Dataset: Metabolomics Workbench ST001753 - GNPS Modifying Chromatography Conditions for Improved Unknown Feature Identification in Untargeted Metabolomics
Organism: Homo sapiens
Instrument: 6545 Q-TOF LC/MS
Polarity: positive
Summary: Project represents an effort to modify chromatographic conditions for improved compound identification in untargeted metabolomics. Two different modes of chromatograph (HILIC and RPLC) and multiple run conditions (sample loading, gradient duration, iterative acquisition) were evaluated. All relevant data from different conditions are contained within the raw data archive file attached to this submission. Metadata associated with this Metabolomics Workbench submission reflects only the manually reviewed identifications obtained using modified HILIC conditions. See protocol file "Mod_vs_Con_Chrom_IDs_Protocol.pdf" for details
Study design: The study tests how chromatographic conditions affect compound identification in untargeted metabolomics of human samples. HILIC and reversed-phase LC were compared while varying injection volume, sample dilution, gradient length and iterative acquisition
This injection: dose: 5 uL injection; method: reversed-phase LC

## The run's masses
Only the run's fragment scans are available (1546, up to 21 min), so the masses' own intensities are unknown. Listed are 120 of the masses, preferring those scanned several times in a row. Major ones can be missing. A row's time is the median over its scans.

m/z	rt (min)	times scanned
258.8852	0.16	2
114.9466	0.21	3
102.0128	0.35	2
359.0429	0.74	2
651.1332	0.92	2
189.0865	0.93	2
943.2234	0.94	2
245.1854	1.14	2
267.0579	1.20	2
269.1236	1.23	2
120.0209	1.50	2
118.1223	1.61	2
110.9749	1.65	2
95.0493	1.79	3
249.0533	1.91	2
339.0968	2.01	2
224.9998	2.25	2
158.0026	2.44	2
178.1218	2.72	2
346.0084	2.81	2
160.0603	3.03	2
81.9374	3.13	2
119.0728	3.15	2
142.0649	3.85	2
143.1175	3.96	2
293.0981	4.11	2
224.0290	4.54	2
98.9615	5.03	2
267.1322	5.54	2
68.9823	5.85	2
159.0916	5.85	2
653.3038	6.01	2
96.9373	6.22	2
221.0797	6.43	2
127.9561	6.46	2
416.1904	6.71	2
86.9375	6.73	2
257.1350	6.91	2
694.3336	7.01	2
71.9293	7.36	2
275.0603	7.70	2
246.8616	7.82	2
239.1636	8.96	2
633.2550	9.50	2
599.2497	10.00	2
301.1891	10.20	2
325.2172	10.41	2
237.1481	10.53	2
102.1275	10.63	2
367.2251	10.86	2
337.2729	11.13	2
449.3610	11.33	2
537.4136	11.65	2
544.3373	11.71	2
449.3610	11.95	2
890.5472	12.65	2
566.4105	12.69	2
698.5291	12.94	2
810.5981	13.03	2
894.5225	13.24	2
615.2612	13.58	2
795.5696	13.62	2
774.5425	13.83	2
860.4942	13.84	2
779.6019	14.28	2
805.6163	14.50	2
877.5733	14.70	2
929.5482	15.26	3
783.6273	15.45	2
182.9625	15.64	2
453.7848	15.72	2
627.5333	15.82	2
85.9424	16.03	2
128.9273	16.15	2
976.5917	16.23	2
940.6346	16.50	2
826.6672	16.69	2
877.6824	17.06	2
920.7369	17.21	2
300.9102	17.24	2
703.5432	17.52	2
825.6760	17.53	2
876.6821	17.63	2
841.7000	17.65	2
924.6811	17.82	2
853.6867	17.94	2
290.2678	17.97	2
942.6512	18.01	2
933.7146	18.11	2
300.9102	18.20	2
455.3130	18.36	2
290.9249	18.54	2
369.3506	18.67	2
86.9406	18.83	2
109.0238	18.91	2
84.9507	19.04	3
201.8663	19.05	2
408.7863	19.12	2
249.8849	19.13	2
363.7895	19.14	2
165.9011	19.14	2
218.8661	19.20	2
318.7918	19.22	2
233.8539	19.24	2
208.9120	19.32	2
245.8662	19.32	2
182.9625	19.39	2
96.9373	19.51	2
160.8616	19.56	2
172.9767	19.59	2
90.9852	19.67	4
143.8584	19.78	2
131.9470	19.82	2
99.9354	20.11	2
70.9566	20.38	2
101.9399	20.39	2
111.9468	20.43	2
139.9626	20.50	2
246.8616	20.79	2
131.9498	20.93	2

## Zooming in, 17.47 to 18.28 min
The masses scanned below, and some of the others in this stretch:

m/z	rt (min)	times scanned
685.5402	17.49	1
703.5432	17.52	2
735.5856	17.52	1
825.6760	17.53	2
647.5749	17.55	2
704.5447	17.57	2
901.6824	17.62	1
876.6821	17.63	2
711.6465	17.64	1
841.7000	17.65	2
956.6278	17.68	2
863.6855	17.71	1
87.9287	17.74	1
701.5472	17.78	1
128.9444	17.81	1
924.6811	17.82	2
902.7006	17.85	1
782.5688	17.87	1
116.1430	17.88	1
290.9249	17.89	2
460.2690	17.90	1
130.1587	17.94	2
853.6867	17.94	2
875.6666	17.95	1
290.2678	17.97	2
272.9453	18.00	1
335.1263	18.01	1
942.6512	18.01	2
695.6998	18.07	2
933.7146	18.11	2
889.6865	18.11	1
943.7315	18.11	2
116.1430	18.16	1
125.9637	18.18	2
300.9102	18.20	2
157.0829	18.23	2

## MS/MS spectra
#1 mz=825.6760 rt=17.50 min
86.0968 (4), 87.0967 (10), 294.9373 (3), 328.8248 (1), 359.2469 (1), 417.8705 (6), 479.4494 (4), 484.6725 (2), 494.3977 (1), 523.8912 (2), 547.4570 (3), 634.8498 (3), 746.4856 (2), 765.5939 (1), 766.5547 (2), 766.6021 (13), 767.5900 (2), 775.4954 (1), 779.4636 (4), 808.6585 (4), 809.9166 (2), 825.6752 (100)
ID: Precursor loses C3H9N to 766.6021. Small ions: 86.0968 C5H12N+. Possible markers: 86.0968 (leucine or isoleucine immonium). No formula scored well. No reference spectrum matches.

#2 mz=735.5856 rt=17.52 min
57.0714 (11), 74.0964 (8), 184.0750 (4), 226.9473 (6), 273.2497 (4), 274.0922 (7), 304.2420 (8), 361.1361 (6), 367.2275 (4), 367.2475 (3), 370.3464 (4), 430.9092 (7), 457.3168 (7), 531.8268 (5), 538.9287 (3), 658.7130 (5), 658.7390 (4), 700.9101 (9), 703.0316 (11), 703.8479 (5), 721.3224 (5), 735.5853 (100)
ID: Small ions: 74.0964 C4H12N+. No formula scored well. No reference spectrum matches.

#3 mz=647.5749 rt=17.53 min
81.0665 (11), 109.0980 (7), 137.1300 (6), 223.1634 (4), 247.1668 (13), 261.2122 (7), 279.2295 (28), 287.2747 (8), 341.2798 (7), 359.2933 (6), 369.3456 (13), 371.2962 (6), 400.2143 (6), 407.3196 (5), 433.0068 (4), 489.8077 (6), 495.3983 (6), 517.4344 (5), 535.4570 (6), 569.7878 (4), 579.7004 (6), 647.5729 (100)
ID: Best ion formula, uncertain: C45H75O2+.

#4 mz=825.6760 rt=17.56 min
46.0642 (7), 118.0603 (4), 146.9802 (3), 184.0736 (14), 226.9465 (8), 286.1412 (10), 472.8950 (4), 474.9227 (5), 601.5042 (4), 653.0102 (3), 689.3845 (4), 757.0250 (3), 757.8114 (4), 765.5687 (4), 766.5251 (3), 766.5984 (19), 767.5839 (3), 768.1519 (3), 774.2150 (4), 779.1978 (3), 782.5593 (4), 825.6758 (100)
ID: Precursor loses C3H9N to 766.5984. Small ions: 46.0642 C2H8N+. No formula scored well. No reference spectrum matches.

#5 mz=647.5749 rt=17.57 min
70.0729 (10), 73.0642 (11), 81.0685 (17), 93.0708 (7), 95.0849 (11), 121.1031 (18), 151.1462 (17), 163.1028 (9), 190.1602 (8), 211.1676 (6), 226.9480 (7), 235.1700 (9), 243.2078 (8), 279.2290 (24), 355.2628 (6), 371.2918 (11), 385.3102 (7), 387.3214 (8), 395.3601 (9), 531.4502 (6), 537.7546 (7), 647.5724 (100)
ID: Small ions: 95.0849 C7H11+. No formula scored well. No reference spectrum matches.

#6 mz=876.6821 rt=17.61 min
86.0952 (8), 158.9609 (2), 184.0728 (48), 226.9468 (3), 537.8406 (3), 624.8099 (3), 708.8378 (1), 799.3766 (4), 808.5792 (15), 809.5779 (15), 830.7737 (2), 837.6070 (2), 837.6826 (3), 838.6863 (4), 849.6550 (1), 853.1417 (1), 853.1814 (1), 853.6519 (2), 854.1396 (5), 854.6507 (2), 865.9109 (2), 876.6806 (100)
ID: Lipid: PC O-44:6 (C52H94NO7P, [M+H]+).
Peak assignments: 876.6806 = C52H95NO7P+ precursor; 184.0728 = C5H15NO4P+; 86.0952 = C5H12N+

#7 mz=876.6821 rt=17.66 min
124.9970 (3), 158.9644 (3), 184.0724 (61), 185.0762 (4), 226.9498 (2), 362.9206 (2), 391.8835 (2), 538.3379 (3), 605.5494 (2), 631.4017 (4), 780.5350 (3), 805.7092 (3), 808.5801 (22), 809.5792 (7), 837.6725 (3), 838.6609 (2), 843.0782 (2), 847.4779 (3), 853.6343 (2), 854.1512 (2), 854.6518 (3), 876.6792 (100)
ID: Level 3: PC O-44:6 | C52H94NO7P | [M+H]+.
Peak assignments: 876.6792 = C52H95NO7P+ precursor; 837.6725 = C50H94O7P+ (C2HN lost); 184.0724 = C5H15NO4P+

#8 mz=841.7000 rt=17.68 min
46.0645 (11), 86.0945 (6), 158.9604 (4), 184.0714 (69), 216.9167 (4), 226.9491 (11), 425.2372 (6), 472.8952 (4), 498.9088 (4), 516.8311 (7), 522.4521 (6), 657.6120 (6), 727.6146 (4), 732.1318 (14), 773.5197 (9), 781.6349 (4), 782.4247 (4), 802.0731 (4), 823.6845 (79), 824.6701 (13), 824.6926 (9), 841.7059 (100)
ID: Precursor loses NH3 to 824.6701, H2O to 823.6845. Small ions: 46.0645 C2H8N+. No formula scored well. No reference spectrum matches.

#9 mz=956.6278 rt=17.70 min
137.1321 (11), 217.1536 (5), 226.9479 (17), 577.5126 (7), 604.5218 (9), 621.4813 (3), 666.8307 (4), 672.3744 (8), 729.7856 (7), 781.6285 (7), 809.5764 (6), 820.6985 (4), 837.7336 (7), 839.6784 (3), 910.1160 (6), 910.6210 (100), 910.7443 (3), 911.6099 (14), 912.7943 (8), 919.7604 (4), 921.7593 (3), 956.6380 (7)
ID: Precursor loses CH2O2 to 910.6210. Small ions: 137.1321 C10H17+. No formula scored well. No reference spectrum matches.

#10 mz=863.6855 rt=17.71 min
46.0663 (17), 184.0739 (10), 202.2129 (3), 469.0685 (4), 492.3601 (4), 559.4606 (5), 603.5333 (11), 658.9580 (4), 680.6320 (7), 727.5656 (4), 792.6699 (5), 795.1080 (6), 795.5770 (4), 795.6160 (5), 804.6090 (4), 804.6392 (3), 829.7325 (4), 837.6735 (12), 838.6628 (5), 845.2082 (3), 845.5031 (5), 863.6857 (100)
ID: Precursor loses C3H9N to 804.6090, C5H8 to 795.6160. No formula scored well. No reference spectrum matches.

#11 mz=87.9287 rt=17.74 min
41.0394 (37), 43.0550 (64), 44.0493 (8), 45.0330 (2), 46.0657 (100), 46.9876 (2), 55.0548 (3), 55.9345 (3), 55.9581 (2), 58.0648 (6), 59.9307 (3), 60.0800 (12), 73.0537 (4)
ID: No formula scored well. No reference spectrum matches.

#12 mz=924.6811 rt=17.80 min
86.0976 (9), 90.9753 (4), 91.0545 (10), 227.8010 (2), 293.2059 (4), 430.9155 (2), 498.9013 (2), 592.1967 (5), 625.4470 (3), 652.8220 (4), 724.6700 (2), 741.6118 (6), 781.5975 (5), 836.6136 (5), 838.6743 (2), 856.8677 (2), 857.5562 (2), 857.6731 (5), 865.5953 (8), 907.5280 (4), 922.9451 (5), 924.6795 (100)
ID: Precursor loses C3H2O3 to 838.6743. Small ions: 91.0545 C7H7+. Possible markers: 91.0545 (benzyl or tropylium). No formula scored well. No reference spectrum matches.

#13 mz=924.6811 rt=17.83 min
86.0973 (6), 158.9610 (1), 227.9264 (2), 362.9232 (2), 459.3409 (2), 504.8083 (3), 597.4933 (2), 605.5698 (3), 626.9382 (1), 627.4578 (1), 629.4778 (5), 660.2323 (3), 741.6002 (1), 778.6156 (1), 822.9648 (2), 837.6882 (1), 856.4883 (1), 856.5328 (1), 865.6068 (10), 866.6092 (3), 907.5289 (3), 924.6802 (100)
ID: Best ion formula, uncertain: C54H96NNaO7P+.

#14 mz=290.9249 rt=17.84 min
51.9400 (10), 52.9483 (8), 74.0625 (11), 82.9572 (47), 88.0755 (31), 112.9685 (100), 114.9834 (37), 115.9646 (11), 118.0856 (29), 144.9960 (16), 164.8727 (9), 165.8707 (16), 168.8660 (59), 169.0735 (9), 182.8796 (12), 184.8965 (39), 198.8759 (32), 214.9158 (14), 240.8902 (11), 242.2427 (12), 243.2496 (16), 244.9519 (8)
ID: Small ions: 88.0755 C4H10NO+. No formula scored well. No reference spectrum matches.

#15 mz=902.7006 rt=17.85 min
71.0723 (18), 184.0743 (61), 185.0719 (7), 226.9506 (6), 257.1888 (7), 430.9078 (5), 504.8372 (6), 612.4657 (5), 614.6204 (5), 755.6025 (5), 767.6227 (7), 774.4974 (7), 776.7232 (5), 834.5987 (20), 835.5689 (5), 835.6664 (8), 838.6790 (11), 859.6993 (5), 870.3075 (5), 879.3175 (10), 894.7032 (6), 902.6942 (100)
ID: Tentatively the lipid PC O-46:7 (C54H96NO7P, [M+H]+). (p = 0.65).
Peak assignments: 902.6942 = C54H97NO7P+ precursor; 838.6790 = C53H93NO4P+ (CH2O2 + H2O lost); 776.7232 = C53H94NO2+; 755.6025 = C48H84O4P+; 614.6204 = C42H80NO+; 257.1888 = C18H25O+

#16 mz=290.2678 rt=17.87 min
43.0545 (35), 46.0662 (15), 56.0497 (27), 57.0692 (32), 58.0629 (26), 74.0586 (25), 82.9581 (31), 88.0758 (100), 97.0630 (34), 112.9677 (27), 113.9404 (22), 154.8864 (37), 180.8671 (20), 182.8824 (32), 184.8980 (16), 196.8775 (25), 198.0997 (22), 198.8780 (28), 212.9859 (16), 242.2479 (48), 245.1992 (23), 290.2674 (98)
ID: Small ions: 88.0758 C4H10NO+, 74.0586 C3H8NO+, 57.0692 C4H9+, 56.0497 C3H6N+, 43.0545 C3H7+. No formula scored well. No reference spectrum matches.

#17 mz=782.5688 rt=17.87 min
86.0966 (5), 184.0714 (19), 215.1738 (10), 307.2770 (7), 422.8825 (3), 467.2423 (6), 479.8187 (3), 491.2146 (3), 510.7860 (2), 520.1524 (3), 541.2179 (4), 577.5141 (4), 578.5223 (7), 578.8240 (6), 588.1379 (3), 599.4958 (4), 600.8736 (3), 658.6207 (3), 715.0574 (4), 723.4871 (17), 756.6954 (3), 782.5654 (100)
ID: Best ion formula, uncertain: C42H82NNaO8P+.

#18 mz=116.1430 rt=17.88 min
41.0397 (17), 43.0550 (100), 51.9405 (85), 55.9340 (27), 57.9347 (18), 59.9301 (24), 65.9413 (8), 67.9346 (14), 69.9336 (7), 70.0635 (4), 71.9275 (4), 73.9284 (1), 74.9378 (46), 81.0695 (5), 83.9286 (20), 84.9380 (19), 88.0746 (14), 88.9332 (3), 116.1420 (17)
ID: Best ion formula, uncertain: C7H18N+. This spectrum alone may not be enough to confirm it. Much of the strong signal is not assigned to this ion.

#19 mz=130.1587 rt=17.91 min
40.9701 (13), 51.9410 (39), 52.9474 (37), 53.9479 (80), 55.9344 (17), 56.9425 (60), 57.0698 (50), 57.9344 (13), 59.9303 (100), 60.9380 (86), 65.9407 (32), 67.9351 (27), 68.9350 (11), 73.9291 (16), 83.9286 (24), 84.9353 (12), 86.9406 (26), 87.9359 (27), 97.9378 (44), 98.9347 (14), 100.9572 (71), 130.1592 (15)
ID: Best ion formula, uncertain: C8H20N+. Much of the strong signal is not assigned to this ion.

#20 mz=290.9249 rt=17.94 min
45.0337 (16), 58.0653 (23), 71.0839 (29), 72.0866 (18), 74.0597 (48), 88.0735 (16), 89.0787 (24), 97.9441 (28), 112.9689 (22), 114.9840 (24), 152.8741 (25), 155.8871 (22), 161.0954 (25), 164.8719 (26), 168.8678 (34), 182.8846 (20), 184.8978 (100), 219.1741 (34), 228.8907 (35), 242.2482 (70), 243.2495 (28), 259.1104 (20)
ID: Small ions: 74.0597 C3H8NO+, 71.0839 C5H11+, 58.0653 C3H8N+, 45.0337 C2H5O+. No formula scored well. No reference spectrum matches.

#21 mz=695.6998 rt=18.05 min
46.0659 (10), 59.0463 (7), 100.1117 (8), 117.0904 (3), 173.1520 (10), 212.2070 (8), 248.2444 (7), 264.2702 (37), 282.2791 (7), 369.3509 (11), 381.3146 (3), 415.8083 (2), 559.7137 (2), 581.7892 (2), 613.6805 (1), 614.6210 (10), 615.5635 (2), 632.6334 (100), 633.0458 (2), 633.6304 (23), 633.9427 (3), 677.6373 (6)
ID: Ion C44H91N2O3+, likely [M+NH4]+ of C44H87NO3; structure open. (p = 0.74).
Peak assignments: 633.6304 = C41H81N2O2+; 632.6334 = C42H82NO2+; 614.6210 = C42H80NO+; 369.3509 = C27H45+; 282.2791 = C18H36NO+; 173.1520 = C10H21O2+; 100.1117 = C6H14N+; 46.0659 = C2H8N+

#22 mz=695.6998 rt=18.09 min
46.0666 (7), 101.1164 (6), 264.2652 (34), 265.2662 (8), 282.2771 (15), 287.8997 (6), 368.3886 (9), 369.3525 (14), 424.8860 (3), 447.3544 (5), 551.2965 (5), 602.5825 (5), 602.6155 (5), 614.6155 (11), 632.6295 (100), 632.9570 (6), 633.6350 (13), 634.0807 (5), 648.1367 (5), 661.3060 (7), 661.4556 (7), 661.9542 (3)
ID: Formula candidates: C44H91N2O3+ 0.44. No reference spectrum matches.

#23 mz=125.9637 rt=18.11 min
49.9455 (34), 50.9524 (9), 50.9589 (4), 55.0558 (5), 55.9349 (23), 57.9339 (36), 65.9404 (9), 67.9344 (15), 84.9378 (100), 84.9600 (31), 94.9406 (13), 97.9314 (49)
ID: Reads as inorganic or metal-containing ion. (p = 0.80)

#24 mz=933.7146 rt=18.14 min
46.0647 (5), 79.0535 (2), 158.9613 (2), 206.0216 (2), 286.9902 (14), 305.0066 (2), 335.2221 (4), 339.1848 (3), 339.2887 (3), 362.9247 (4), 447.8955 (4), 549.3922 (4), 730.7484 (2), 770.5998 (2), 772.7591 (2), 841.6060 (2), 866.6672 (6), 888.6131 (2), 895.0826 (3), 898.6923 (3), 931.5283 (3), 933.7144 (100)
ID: Small ions: 79.0535 C6H7+, 46.0647 C2H8N+. No formula scored well. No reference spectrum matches.

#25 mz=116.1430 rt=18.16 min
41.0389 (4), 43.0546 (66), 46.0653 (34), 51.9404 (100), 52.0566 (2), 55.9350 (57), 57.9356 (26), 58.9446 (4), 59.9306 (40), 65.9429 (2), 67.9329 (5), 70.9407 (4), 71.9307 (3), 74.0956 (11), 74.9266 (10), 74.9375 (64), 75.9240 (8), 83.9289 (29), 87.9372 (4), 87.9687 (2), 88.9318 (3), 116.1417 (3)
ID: Best ion formula, uncertain: C7H18N+. This spectrum alone may not be enough to confirm it. Much of the strong signal is not assigned to this ion.

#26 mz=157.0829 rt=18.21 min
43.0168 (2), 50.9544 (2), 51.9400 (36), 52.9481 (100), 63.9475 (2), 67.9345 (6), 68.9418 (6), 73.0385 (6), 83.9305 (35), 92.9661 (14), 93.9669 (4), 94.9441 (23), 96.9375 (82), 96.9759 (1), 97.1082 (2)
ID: Reads as inorganic or metal-containing ion. (p = 0.80)

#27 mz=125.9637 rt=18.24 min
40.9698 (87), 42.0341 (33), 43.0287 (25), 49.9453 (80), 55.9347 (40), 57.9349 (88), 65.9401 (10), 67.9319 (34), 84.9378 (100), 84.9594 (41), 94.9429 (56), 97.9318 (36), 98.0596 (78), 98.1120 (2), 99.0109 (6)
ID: Reads as inorganic or metal-containing ion. (p = 0.80)

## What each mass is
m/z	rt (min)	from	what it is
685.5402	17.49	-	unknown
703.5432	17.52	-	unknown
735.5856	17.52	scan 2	unknown
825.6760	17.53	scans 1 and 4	unknown
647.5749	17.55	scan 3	tentatively C45H75O2+
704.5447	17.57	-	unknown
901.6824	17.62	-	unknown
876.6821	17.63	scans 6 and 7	PC O-44:6, C52H94NO7P [M+H]+
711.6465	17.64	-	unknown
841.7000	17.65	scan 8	unknown
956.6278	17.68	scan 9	unknown
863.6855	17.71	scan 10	unknown
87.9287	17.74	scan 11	unknown
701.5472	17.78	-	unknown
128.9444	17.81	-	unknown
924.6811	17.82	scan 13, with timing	probably [M+Na]+ of the molecule that gives 902.7006 (tentatively PC O-46:7)
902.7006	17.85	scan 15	tentatively PC O-46:7, C54H96NO7P [M+H]+
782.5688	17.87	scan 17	tentatively C42H82NNaO8P+
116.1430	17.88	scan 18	tentatively C7H18N+ (the spectrum may be mixed)
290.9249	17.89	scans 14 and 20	unknown
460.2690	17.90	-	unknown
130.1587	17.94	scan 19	tentatively C8H20N+ (the spectrum may be mixed)
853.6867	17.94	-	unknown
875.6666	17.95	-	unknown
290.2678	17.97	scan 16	unknown
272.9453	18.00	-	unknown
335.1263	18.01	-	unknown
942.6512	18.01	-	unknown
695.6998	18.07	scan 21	probably C44H87NO3 [M+NH4]+
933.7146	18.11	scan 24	unknown
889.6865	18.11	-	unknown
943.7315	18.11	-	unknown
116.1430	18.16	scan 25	tentatively C7H18N+ (the spectrum may be mixed)
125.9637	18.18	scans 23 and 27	probably an inorganic or metal-containing ion
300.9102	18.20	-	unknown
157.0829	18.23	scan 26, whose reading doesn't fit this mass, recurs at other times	unknown (perhaps background, or a peak's tail)

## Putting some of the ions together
- At 17.85 min, 2 masses probably come from one molecule, tentatively PC O-46:7 (C54H96NO7P): 902.7006 [M+H]+ and 924.6811 [M+Na]+.